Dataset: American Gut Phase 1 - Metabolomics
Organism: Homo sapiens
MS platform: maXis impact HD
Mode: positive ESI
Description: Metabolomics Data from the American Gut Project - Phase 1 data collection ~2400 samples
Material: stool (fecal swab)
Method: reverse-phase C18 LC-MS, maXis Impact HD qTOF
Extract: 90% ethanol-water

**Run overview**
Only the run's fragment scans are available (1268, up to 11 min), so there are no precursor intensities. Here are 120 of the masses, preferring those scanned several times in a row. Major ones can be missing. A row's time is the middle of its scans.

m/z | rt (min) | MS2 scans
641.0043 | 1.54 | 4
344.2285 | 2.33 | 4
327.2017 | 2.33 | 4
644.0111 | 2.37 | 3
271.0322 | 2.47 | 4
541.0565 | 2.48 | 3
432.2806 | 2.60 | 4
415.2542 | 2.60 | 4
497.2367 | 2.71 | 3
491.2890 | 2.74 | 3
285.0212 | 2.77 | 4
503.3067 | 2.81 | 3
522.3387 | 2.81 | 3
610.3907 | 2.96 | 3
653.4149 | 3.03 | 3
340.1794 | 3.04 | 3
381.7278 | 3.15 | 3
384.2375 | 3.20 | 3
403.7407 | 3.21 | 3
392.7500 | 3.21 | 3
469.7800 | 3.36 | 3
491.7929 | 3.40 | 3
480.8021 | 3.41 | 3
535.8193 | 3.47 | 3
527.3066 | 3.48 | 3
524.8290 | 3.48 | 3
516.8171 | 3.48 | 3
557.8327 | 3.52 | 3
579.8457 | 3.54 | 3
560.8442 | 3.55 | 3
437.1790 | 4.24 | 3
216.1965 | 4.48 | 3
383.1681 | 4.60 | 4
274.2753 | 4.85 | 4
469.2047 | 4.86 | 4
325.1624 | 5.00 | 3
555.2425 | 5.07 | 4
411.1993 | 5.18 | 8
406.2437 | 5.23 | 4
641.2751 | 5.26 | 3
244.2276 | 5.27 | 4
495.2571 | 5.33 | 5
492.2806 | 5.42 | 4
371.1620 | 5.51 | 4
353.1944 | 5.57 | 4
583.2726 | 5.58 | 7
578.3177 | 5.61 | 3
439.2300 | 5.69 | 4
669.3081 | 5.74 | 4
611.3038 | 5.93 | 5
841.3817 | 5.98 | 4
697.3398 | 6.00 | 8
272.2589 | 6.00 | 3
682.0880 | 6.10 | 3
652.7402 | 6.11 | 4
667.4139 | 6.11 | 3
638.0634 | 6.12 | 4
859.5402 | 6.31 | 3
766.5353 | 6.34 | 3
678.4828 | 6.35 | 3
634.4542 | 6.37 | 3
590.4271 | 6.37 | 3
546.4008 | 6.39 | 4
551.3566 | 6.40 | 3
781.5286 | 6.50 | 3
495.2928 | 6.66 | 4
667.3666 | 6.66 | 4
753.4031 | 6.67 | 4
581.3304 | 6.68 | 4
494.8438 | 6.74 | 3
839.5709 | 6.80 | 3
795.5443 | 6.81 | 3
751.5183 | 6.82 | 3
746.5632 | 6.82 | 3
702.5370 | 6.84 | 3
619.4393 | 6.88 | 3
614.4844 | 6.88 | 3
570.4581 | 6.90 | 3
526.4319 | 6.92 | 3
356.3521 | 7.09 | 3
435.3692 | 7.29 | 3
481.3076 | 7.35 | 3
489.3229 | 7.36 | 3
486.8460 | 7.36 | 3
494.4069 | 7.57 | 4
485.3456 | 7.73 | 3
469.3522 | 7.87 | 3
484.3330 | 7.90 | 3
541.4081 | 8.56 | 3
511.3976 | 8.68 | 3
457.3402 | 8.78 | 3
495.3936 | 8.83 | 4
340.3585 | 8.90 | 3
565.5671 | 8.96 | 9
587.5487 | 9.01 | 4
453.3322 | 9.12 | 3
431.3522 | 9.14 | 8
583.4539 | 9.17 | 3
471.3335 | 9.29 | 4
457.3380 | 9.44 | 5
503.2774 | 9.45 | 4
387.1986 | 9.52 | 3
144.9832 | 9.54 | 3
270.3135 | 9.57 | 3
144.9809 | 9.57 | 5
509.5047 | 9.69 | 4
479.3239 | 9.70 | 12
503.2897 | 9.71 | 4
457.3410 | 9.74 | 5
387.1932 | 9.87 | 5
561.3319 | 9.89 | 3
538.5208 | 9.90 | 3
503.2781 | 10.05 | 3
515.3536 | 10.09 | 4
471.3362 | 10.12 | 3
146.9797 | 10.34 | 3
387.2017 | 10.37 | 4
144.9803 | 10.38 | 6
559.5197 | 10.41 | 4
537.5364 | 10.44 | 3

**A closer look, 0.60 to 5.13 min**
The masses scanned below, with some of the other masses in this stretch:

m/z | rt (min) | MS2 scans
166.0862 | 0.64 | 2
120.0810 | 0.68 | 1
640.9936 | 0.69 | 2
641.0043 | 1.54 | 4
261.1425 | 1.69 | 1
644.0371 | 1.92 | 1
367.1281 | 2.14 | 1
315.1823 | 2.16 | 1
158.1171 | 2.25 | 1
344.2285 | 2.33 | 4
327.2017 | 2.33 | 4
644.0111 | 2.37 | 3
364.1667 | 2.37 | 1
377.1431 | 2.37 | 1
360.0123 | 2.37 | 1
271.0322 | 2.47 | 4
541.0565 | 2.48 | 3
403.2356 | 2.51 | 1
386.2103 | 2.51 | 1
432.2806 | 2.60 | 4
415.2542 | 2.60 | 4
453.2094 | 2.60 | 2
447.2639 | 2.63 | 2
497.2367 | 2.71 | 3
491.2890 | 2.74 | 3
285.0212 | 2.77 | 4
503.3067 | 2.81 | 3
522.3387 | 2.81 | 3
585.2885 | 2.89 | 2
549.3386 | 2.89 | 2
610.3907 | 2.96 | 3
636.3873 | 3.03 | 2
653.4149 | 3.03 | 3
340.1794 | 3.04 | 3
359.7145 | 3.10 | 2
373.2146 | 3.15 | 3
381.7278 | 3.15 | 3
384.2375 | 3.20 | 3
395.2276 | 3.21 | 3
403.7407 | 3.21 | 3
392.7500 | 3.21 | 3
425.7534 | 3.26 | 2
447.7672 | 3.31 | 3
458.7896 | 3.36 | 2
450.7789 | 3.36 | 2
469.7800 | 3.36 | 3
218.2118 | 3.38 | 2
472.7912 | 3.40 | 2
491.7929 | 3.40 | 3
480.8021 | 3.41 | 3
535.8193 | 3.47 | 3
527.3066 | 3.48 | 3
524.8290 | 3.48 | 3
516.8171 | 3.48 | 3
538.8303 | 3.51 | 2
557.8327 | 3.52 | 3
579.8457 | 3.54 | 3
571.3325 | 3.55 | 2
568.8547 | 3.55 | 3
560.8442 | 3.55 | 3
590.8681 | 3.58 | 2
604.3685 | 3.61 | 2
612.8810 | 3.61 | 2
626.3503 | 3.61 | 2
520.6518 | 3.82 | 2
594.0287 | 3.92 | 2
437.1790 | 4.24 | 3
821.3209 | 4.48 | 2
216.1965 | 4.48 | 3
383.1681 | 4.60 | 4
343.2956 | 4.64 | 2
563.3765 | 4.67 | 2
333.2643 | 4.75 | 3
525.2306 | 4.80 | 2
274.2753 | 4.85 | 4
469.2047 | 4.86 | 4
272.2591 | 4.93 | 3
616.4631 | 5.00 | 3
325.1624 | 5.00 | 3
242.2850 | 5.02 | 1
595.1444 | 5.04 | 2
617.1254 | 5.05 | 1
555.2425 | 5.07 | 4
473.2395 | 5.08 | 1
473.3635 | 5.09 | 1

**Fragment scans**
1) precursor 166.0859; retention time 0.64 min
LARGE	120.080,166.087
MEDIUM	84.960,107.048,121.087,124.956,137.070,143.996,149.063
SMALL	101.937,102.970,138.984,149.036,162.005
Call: [M+H]+ of C9H11NO2: Phenylalanine, NC(Cc1ccccc1)C(=O)O. Likely class: Carboxylic acids and derivatives. This scan alone may not settle the call.
Peak formulas, by exact mass: 166.087: precursor; 120.080: C8H10N+ phenylalanine immonium; 107.048: C7H7O+ (C2H5NO lost)
Candidates for C9H11NO2 [M+H]+, with the chance of each: Phenylalanine, NC(Cc1ccccc1)C(=O)O, p=92%; none of these, p=8%

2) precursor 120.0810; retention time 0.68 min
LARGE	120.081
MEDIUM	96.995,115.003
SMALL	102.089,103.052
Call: Best ion formula, uncertain: C8H10N+.

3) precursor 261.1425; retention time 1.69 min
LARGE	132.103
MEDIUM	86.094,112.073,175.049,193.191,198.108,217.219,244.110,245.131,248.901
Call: The ion is C11H21N2O5+. This scan alone may not settle the call.

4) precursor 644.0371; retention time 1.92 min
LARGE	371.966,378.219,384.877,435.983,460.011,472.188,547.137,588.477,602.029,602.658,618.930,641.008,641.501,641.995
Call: Best ion formula, uncertain: C25H23BrN7O5S2+. This scan alone may not settle the call.

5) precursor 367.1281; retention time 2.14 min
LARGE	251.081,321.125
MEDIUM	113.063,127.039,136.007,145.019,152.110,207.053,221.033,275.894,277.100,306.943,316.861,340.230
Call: Best ion formula, uncertain: C18H18F3N2O3+. This scan alone may not settle the call.

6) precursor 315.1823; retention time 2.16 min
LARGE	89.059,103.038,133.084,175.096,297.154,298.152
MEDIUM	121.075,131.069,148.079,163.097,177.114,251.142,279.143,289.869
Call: Probably not a sample metabolite as such: magnesium adduct ion, MgC15H31O3S+.

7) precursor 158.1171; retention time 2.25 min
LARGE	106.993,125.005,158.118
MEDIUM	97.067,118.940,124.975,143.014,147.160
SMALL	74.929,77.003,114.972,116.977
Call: Best ion formula, uncertain: C8H16NO2+.

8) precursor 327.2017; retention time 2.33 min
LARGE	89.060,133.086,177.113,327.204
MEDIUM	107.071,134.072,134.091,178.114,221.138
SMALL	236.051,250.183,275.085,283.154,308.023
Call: Tentative formulas, best first: C14H31O8+ 0.55; C15H27N4O4+ 0.08. The first would be C14H30O8 as [M+H]+. Assuming C14H31O8+: fragments: 221.138 C10H21O5+, 107.071 C4H11O3+, 89.060 C4H9O2+.

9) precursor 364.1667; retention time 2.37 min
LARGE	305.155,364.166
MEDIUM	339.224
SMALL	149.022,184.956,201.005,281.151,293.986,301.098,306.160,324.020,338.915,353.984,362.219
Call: Best ion formula, uncertain: C21H22N3O3+. This scan alone may not settle the call.

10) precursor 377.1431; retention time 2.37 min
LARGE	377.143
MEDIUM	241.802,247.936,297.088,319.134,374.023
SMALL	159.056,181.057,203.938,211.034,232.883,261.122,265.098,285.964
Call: Best ion formula, uncertain: C14H26NaO10+. This scan alone may not settle the call.

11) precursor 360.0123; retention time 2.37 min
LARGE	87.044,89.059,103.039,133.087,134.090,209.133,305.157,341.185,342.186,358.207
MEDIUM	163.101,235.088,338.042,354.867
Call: Small ions: 103.039 C4H7O3+, 89.059 C4H9O2+, 87.044 C4H7O2+. Often a marker: 89.059 (polyethylene glycol unit); isomers are possible.

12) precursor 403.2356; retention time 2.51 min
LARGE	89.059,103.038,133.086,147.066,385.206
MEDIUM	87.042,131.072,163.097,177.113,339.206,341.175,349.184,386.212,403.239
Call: Probably not a sample metabolite as such: magnesium adduct ion, MgC14H36N4O6Na+.

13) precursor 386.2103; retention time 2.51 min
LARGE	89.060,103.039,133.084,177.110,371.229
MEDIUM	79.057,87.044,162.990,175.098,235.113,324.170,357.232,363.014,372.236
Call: Probably not a sample metabolite as such: magnesium adduct ion, MgC13H34N2O9+. This scan alone may not settle the call.

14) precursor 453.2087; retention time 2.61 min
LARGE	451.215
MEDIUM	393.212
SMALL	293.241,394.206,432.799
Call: The ion is C18H38KO10+. This ion alone may not settle the call. Some main peaks are unassigned, so the spectrum may be mixed.

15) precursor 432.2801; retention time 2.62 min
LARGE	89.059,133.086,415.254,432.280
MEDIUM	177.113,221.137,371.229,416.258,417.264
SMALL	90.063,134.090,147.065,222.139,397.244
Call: Likely Nonaethylene glycol, OCCOCCOCCOCCOCCOCCOCCOCCOCCO (C18H38O10, [M+NH4]+). Likely class: Organooxygen compounds.
Peak formulas, by exact mass: 432.280: precursor; 415.254: C18H39O10+ (NH3 lost); 397.244: C18H37O9+ (H2O + NH3 lost); 371.229: C16H35O9+ from *OCCOCCOCCOCCOCCOCCOCCOCCO; 221.137: C10H21O5+ from *CCOCCOCCOCCOCCO; 89.059: C4H9O2+ from *CCOCCO
Candidates for C18H38O10 [M+NH4]+, with the chance of each: Nonaethylene glycol, OCCOCCOCCOCCOCCOCCOCCOCCOCCO, p=86%; none of these, p=14%

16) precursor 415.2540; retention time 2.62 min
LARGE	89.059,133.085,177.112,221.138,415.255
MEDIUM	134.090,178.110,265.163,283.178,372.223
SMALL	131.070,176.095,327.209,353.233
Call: Elutes with scan 15, and together they fit one molecule, C18H38O10, as [M+NH4]+ there and [M+H]+ here. [M+H]+ of Nonaethylene glycol (C18H38O10); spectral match. OCCOCCOCCOCCOCCOCCOCCOCCOCCO A positional isomer or stereoisomer could give the same spectrum. Class: Organooxygen compounds.
Peak formulas, by exact mass: 415.255: precursor; 265.163: C12H25O6+ from *CCOCCOCCOCCOCCOCCO; 221.138: C10H21O5+ from *CCOCCOCCOCCOCCO; 131.070: C6H11O3+; 89.059: C4H9O2+ from *CCOCCO

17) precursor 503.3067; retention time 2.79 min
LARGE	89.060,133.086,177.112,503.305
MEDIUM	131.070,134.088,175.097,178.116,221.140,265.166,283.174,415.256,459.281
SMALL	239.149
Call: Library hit: undecaethylene glycol; C22H46O12; [M+H]+; OCCOCCOCCOCCOCCOCCOCCOCCOCCOCCOCCO. Class: Organooxygen compounds.
Peak formulas, by exact mass: 503.305: precursor; 459.281: C20H43O11+ (C2H4O lost); 283.174: C12H27O7+ from *OCCOCCOCCOCCOCCOCCO; 239.149: C10H23O6+ from *OCCOCCOCCOCCOCCO; 175.097: C8H15O4+; 131.070: C6H11O3+; 89.060: C4H9O2+ from *CCOCCO

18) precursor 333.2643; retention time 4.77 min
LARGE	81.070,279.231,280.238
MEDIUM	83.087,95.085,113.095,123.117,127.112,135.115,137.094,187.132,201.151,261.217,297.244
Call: Ion C18H37O5+, likely [M+H]+ of C18H36O5; structure open. Likely class: Fatty Acyls.
Peak formulas, by exact mass: 297.244: C18H33O3+ (2 H2O lost); 279.231: C18H31O2+ (3 H2O lost); 187.132: C10H19O3+; 127.112: C8H15O+; 123.117: C9H15+; 113.095: C7H13O+; 95.085: C7H11+; 81.070: C6H9+
Candidates for C18H36O5 [M+H]+, with the chance of each: 10,11,12-trihydroxyoctadecanoic acid, CCCCCCC(O)C(O)C(O)CCCCCCCCC(=O)O, p=9%; 9,11,12-trihydroxyoctadecanoic acid, CCCCCCC(O)C(O)CC(O)CCCCCCCC(=O)O, p=4%; 9,10,12-trihydroxyoctadecanoic acid, CCCCCCC(O)CC(O)C(O)CCCCCCCC(=O)O, p=4%; Isophloionolic acid, O=C(O)CCCCCCCC(O)C(O)CCCCCCCCO, p=3%; none of these, p=80%

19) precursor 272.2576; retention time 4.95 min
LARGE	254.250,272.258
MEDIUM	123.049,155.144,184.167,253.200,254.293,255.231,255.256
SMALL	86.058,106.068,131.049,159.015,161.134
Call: Ion C16H34NO2+, likely [M+H]+ of C16H33NO2; structure open.

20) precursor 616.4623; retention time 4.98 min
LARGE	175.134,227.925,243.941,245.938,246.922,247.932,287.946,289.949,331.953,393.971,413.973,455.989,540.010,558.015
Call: Best ion formula, uncertain: C30H66NO11+. This scan alone may not settle the call. Some main peaks are unassigned, so the spectrum may be mixed.

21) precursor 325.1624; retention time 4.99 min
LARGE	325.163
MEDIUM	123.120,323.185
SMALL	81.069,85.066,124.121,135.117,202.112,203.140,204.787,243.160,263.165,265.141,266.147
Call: Best ion formula, uncertain: C15H26NaO6+. This scan alone may not settle the call.

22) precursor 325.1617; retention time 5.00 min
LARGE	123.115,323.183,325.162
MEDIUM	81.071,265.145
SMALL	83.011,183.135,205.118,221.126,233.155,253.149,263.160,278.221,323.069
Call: Best ion formula, uncertain: C15H26NaO6+. This scan alone may not settle the call.

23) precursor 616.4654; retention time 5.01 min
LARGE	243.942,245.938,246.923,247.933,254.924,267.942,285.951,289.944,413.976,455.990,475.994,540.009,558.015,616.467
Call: Best ion formula, uncertain: C30H66NO11+. This scan alone may not settle the call. Some main peaks are unassigned, so the spectrum may be mixed.

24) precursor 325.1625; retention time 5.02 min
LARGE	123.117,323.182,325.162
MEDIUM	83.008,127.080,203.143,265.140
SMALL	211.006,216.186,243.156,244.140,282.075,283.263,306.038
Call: Best ion formula, uncertain: C15H26NaO6+. This scan alone may not settle the call.

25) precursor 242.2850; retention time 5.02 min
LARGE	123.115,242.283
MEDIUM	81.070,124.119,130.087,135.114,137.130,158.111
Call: Best ion formula, uncertain: C16H36N+.

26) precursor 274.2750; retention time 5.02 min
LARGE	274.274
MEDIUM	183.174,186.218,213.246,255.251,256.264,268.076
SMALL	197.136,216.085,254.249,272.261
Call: Best ion formula, uncertain: C16H36NO2+. This scan alone may not settle the call.

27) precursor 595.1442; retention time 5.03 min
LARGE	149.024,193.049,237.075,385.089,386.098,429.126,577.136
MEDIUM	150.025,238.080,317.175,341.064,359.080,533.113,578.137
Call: [M+H]+ of C30H26O13; best candidate, uncertain: O=C(O)c1ccc(C(=O)OCCOC(=O)c2ccc(C(=O)OCCOC(=O)c3ccc(C(=O)OCCO)cc3)cc2)cc1.
Peak formulas, by exact mass: 577.136: C30H25O12+ (H2O lost); 386.098: C20H18O8+•; 385.089: C20H17O8+; 341.064: C18H13O7+; 237.075: C12H13O5+; 193.049: C10H9O4+
Candidates for C30H26O13 [M+H]+, with the chance of each: O=C(O)c1ccc(C(=O)OCCOC(=O)c2ccc(C(=O)OCCOC(=O)c3ccc(C(=O)OCCO)cc3)cc2)cc1, p=59%; none of these, p=41%

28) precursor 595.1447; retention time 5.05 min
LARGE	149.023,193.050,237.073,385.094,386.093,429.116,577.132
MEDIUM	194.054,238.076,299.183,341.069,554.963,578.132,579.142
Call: The ion is C30H27O13+. This scan alone may not settle the call.

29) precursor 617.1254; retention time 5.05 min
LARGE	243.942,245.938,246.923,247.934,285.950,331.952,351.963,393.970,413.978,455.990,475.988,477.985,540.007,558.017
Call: Elutes with scan 27, and together they fit one molecule, C30H26O13, as [M+H]+ there and [M+Na]+ here. That would make the ion C30H26NaO13+.

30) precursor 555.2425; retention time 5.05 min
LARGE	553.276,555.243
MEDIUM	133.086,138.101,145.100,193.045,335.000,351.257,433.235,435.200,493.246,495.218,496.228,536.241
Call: Best ion formula, uncertain: C25H40NaO12+. This scan alone may not settle the call.

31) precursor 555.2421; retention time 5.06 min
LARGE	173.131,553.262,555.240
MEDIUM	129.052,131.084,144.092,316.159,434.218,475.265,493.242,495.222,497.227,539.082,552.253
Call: Best ion formula, uncertain: C25H40NaO12+. This scan alone may not settle the call.

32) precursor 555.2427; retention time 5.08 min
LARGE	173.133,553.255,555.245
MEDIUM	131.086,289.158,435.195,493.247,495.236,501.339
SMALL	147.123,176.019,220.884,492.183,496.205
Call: Small ions: 173.133 C13H17+, 147.123 C5H15N4O+, 131.086 C10H11+.

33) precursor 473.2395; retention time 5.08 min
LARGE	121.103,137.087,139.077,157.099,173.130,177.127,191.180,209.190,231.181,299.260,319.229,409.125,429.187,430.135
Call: Best ion formula, uncertain: C23H37O10+. This scan alone may not settle the call.

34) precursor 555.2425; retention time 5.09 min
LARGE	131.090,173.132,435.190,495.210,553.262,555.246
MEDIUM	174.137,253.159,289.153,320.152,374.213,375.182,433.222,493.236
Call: Small ions: 173.132 C13H17+.

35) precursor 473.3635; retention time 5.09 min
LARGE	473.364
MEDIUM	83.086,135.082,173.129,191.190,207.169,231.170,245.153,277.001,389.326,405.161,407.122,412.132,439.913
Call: Best ion formula, uncertain: C30H49O4+.

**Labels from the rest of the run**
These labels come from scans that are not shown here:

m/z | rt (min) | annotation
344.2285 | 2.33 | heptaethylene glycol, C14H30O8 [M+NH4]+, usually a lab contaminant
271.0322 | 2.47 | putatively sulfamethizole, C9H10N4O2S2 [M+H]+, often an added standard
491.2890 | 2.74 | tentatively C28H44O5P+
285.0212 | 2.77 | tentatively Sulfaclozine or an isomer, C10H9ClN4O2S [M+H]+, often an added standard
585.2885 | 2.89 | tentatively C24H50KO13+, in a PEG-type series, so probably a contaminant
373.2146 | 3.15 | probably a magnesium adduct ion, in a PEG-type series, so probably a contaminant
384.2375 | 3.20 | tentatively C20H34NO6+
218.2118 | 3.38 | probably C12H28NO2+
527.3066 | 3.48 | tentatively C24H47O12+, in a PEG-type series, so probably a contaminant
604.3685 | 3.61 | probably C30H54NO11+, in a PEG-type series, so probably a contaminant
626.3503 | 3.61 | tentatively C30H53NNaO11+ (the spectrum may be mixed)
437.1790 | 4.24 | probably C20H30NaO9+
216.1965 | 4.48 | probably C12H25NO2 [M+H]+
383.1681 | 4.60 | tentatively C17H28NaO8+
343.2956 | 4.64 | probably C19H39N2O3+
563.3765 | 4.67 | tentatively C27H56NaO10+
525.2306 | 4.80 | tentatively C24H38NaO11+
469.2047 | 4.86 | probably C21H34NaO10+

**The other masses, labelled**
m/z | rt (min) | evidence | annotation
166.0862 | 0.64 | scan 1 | likely Phenylalanine, C9H11NO2 [M+H]+
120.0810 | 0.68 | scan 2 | tentatively C8H10N+
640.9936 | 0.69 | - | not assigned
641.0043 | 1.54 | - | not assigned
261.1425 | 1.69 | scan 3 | probably C11H21N2O5+
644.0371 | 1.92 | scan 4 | tentatively C25H23BrN7O5S2+
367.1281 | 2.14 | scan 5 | tentatively C18H18F3N2O3+
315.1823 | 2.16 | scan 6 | probably a magnesium adduct ion
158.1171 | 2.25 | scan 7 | tentatively C8H16NO2+
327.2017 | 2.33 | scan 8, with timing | probably [M+H]+ of the molecule that gives 344.2285 (heptaethylene glycol), usually a lab contaminant
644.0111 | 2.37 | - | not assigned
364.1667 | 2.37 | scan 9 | tentatively C21H22N3O3+
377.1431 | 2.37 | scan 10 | tentatively C14H26NaO10+
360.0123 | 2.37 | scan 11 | not assigned
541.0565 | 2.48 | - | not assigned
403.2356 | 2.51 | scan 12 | probably a magnesium adduct ion
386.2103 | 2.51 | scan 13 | probably a magnesium adduct ion
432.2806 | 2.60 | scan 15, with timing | probably [M+NH4]+ of the molecule that gives 415.2542 (putatively Nonaethylene glycol), usually a lab contaminant
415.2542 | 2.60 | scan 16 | putatively Nonaethylene glycol, C18H38O10 [M+H]+, usually a lab contaminant
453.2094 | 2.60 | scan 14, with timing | probably [M+K]+ of the molecule that gives 415.2542 (putatively Nonaethylene glycol), usually a lab contaminant
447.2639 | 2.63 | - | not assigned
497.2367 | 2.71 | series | likely an ethoxylated polymer, in a series 44.026 Da apart in neutral mass
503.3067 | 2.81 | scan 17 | putatively undecaethylene glycol, C22H46O12 [M+H]+, usually a lab contaminant
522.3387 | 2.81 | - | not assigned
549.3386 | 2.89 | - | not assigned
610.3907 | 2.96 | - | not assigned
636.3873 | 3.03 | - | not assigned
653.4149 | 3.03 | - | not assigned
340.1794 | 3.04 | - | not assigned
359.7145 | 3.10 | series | likely an ethoxylated polymer, in a series 44.026 Da apart in neutral mass
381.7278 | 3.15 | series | likely an ethoxylated polymer, in a series 44.026 Da apart in neutral mass
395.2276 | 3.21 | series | likely an ethoxylated polymer, in a series 44.026 Da apart in neutral mass
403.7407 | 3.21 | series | likely an ethoxylated polymer, in a series 44.026 Da apart in neutral mass
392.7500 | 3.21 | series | likely an ethoxylated polymer, in a series 44.026 Da apart in neutral mass
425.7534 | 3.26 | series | likely an ethoxylated polymer, in a series 44.026 Da apart in neutral mass
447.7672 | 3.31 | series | likely an ethoxylated polymer, in a series 44.026 Da apart in neutral mass
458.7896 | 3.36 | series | likely an ethoxylated polymer, in a series 44.026 Da apart in neutral mass
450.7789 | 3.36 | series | likely an ethoxylated polymer, in a series 44.026 Da apart in neutral mass
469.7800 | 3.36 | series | likely an ethoxylated polymer, in a series 44.026 Da apart in neutral mass
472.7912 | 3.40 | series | likely an ethoxylated polymer, in a series 44.026 Da apart in neutral mass
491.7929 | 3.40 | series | likely an ethoxylated polymer, in a series 44.026 Da apart in neutral mass
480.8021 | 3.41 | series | likely an ethoxylated polymer, in a series 44.026 Da apart in neutral mass
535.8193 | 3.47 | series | likely an ethoxylated polymer, in a series 44.026 Da apart in neutral mass
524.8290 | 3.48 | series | likely an ethoxylated polymer, in a series 44.026 Da apart in neutral mass
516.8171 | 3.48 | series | likely an ethoxylated polymer, in a series 44.026 Da apart in neutral mass
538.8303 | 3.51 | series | likely an ethoxylated polymer, in a series 44.026 Da apart in neutral mass
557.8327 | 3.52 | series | likely an ethoxylated polymer, in a series 44.026 Da apart in neutral mass
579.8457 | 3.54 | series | likely an ethoxylated polymer, in a series 44.026 Da apart in neutral mass
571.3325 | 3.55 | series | likely an ethoxylated polymer, in a series 44.026 Da apart in neutral mass
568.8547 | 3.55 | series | likely an ethoxylated polymer, in a series 44.026 Da apart in neutral mass
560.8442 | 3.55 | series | likely an ethoxylated polymer, in a series 44.026 Da apart in neutral mass
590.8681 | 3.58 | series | likely an ethoxylated polymer, in a series 44.026 Da apart in neutral mass
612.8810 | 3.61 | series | likely an ethoxylated polymer, in a series 44.026 Da apart in neutral mass
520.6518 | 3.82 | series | likely an ethoxylated polymer, in a series 44.026 Da apart in neutral mass
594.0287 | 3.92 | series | likely an ethoxylated polymer, in a series 44.026 Da apart in neutral mass
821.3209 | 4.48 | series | likely an ethoxylated polymer, in a series 44.026 Da apart in neutral mass
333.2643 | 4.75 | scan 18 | probably C18H36O5 [M+H]+
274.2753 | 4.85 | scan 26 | tentatively C16H36NO2+
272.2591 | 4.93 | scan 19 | probably C16H33NO2 [M+H]+
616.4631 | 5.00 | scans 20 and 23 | tentatively C30H66NO11+ (the spectrum may be mixed)
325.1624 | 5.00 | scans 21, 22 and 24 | tentatively C15H26NaO6+
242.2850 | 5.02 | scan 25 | tentatively C16H36N+
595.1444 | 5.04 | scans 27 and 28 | tentatively O=C(O)c1ccc(C(=O)OCCOC(=O)c2ccc(C(=O)OCCOC(=O)c3ccc(C(=O)OCCO)cc3)cc2)cc1, C30H26O13 [M+H]+, usually a lab contaminant
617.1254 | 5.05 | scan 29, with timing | probably [M+Na]+ of the molecule that gives 595.1444 (C30H26O13), usually a lab contaminant
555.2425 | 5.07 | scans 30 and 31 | tentatively C25H40NaO12+
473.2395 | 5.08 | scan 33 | tentatively C23H37O10+
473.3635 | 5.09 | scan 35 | tentatively C30H49O4+

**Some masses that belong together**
- At 2.33 min, 2 masses probably come from one molecule, heptaethylene glycol (C14H30O8), usually a lab contaminant: 344.2285 [M+NH4]+ and 327.2017 [M+H]+.
- At 2.60 min, 3 masses probably come from one molecule, putatively Nonaethylene glycol (C18H38O10), usually a lab contaminant: 415.2542 [M+H]+, 432.2806 [M+NH4]+ and 453.2094 [M+K]+.
- At 5.04 min, 2 masses probably come from one molecule, tentatively O=C(O)c1ccc(C(=O)OCCOC(=O)c2ccc(C(=O)OCCOC(=O)c3ccc(C(=O)OCCO)cc3)cc2)cc1 (C30H26O13), usually a lab contaminant: 595.1444 [M+H]+ and 617.1254 [M+Na]+.